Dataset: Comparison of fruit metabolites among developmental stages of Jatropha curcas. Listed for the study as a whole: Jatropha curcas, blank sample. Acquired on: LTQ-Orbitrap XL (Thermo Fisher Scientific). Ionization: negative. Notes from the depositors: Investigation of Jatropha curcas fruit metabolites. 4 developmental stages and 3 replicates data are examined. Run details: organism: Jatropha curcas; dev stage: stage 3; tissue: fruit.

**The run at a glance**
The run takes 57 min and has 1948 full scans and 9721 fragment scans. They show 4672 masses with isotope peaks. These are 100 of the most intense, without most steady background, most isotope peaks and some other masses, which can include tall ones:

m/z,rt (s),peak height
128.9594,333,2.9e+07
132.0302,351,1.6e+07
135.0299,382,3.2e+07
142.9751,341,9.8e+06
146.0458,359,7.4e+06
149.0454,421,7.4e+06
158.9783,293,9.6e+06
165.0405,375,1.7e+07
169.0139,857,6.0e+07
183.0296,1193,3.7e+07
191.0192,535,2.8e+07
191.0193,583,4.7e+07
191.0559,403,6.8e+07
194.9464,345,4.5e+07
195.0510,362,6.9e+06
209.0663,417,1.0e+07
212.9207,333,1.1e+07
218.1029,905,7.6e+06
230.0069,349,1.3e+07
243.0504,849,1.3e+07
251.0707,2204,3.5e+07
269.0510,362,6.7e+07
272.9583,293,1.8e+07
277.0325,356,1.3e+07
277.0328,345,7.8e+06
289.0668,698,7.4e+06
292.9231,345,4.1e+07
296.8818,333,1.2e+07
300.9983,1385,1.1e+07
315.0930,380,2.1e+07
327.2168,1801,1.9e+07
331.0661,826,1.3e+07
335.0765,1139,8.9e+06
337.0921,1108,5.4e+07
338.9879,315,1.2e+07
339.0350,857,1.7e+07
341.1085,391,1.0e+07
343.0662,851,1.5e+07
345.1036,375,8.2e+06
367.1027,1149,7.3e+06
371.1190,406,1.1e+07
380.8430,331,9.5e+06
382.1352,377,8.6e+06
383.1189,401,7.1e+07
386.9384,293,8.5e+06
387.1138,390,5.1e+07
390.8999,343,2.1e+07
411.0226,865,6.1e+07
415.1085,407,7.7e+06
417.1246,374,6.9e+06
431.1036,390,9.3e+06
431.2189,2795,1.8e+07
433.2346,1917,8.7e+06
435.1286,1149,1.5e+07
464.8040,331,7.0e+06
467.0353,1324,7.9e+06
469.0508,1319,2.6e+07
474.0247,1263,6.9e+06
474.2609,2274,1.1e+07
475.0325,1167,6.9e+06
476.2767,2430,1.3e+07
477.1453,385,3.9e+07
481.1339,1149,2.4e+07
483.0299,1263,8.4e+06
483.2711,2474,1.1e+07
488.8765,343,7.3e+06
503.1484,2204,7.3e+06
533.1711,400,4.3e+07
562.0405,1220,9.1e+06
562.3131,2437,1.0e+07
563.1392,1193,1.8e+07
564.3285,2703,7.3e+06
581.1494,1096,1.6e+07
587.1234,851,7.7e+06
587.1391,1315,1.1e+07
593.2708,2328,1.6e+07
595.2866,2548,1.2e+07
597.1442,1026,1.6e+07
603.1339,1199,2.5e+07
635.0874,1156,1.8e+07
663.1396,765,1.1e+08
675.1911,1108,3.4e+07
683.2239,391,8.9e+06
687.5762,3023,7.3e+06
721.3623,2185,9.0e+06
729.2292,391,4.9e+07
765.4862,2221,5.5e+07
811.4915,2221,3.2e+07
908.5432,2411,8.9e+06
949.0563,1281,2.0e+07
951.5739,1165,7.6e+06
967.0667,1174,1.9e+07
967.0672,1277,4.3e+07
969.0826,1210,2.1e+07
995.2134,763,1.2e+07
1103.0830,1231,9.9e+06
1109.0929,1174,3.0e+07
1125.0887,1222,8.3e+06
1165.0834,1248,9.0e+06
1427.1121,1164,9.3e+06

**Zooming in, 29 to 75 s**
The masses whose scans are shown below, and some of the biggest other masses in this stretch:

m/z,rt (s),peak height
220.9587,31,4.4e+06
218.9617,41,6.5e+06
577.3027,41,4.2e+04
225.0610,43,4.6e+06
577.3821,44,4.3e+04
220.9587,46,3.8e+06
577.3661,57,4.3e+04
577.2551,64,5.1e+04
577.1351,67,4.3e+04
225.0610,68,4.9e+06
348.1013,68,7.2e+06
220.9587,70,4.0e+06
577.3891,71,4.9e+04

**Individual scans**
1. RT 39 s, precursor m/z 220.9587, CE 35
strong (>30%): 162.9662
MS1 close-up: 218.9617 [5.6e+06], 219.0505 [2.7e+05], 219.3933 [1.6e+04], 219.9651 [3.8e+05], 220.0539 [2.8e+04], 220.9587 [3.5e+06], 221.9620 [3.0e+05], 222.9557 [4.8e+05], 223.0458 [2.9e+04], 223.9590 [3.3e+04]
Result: Ion formula C8H5Cl2O3-; adduct and structure open. What was isolated is the M+2 isotope of that ion.

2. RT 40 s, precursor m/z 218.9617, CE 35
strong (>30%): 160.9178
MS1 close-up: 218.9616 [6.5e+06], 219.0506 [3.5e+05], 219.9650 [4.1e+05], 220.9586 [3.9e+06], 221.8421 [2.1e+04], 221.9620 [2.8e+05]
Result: Tentative composition C8H5Cl2O3-. A better scan would help confirm this. Much of the strong signal is not assigned to this ion.

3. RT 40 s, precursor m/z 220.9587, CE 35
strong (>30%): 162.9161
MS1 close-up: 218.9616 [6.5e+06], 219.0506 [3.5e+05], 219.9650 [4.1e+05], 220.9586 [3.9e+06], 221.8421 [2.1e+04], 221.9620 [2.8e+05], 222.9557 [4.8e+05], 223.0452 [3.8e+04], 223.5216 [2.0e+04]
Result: Tentative composition C8H5Cl2O3-. What was isolated is the M+2 isotope of that ion.

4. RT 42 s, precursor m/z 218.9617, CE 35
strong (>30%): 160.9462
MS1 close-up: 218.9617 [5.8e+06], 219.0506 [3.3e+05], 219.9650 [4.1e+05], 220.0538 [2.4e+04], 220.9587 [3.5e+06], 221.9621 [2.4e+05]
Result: Tentative composition C8H5Cl2O3-. A better scan would help confirm this. Much of the strong signal is not assigned to this ion.

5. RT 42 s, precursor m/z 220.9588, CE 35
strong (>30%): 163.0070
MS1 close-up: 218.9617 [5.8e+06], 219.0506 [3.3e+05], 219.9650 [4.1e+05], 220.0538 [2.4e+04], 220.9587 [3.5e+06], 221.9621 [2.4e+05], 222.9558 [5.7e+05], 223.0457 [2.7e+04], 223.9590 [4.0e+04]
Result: Tentative composition C8H5Cl2O3-. What was isolated is the M+2 isotope of that ion.

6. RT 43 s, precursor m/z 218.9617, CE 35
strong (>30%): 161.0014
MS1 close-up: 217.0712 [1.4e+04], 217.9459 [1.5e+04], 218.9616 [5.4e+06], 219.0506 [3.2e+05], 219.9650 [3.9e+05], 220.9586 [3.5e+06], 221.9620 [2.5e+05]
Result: Tentative composition C8H5Cl2O3-. A better scan would help confirm this. Much of the strong signal is not assigned to this ion.

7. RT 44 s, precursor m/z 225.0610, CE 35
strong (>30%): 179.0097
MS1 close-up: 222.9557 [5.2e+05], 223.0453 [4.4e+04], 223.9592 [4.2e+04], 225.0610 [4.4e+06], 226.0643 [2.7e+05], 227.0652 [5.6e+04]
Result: Tentative composition C7H13O8-. A better scan would help confirm this. Much of the strong signal is not assigned to this ion.

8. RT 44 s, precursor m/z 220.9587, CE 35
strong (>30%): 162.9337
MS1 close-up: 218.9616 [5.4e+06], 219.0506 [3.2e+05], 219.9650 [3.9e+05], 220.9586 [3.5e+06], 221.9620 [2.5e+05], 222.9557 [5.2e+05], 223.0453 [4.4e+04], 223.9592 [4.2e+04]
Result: Ion formula C8H5Cl2O3-; adduct and structure open. What was isolated is the M+2 isotope of that ion.

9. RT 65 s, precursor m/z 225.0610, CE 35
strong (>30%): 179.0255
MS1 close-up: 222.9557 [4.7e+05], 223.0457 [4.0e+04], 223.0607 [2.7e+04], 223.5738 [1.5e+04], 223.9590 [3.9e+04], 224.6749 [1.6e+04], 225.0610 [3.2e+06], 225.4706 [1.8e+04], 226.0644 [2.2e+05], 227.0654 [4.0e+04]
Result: Tentative composition C7H13O8-. A better scan would help confirm this. Much of the strong signal is not assigned to this ion.

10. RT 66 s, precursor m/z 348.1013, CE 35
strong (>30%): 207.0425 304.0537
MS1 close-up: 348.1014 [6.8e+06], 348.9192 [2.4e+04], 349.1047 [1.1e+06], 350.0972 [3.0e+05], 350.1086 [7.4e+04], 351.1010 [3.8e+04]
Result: [M-H]- of C16H19N3O4S; a weak lead is Ampicillin, CC1(C)SC2C(NC(=O)C(N)c3ccccc3)C(=O)N2C1C(=O)O or something close to it. A better scan would help confirm this.

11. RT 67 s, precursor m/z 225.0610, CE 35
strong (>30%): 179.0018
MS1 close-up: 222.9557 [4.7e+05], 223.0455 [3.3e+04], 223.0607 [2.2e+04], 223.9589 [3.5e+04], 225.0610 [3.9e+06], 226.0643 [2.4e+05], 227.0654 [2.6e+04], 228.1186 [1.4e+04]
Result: Tentative composition C7H13O8-. A better scan would help confirm this. Much of the strong signal is not assigned to this ion.

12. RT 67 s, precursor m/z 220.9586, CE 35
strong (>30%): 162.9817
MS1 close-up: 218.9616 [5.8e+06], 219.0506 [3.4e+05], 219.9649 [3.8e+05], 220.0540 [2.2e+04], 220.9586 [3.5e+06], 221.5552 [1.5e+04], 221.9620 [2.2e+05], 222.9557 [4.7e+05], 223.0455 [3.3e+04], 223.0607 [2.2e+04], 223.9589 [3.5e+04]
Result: Tentative composition C8H5Cl2O3-. What was isolated is the M+2 isotope of that ion.

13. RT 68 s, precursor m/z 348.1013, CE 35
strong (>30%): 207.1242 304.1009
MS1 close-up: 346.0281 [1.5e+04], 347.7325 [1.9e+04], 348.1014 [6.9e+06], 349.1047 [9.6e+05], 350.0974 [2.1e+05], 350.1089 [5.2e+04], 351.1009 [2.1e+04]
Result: Tentative composition C16H18N3O4S-. A better scan would help confirm this. Much of the strong signal is not assigned to this ion.

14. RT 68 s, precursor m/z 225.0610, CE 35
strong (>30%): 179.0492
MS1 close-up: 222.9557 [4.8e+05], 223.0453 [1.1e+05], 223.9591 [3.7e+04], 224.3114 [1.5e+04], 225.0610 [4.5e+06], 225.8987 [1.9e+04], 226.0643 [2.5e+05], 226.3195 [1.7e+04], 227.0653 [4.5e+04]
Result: Tentative composition C7H13O8-. A better scan would help confirm this. Much of the strong signal is not assigned to this ion.

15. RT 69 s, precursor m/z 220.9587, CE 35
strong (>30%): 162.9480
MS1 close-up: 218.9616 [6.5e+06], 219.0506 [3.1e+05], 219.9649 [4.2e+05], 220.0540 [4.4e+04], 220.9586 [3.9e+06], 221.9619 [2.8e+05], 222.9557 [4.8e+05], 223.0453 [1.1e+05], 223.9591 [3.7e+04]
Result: Ion formula C8H5Cl2O3-; adduct and structure open. What was isolated is the M+2 isotope of that ion.

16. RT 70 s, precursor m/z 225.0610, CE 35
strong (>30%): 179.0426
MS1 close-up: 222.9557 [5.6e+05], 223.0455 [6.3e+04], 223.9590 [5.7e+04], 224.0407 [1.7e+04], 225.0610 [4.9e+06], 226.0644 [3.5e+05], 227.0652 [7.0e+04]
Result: Tentative composition C7H13O8-. A better scan would help confirm this. Much of the strong signal is not assigned to this ion.

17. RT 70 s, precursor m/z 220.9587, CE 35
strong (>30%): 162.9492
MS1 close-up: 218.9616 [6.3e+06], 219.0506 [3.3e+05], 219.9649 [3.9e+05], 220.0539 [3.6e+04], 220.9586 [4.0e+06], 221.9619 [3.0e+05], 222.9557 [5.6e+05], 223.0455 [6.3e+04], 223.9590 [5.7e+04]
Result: Ion formula C8H5Cl2O3-; adduct and structure open. What was isolated is the M+2 isotope of that ion.

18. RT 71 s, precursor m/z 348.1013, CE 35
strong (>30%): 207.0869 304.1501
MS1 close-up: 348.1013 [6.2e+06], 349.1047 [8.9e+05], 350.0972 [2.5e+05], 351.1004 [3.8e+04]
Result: [M-H]- of C16H19N3O4S; a weak lead is Ampicillin, CC1(C)SC2C(NC(=O)C(N)c3ccccc3)C(=O)N2C1C(=O)O or something close to it. A better scan would help confirm this.
Peaks: 207.0869: C12H15OS-

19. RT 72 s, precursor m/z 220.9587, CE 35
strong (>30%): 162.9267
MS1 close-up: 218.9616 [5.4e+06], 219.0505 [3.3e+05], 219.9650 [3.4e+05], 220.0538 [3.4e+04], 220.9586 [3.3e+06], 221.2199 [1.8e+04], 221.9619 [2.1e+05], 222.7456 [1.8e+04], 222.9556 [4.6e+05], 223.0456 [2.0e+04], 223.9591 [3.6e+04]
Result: Ion formula C8H5Cl2O3-; adduct and structure open. What was isolated is the M+2 isotope of that ion.

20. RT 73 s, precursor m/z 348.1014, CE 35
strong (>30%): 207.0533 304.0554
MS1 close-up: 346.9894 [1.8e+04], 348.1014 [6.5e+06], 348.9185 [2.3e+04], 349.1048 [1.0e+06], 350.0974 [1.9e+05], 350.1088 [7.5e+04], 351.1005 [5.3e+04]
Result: [M-H]- of C16H19N3O4S; a weak lead is Ampicillin, CC1(C)SC2C(NC(=O)C(N)c3ccccc3)C(=O)N2C1C(=O)O or something close to it. A better scan would help confirm this.

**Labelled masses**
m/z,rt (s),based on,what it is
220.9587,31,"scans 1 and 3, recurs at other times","perhaps an isotope peak of C8H5Cl2O3- (perhaps background, or a peak's tail)"
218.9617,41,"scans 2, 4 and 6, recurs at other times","tentatively C8H5Cl2O3- (the spectrum may be mixed) (perhaps background, or a peak's tail)"
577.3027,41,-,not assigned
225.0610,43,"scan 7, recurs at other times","tentatively C7H13O8- (the spectrum may be mixed) (perhaps background, or a peak's tail)"
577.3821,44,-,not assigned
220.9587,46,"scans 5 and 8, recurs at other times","perhaps an isotope peak of C8H5Cl2O3- (perhaps background, or a peak's tail)"
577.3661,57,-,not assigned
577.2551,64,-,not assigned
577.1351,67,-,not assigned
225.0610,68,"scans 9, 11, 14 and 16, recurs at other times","tentatively C7H13O8- (the spectrum may be mixed) (perhaps background, or a peak's tail)"
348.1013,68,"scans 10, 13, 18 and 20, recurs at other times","tentatively Ampicillin or an isomer, C16H19N3O4S [M-H]- (perhaps background, or a peak's tail)"
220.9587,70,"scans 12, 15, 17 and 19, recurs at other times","perhaps an isotope peak of C8H5Cl2O3- (perhaps background, or a peak's tail)"
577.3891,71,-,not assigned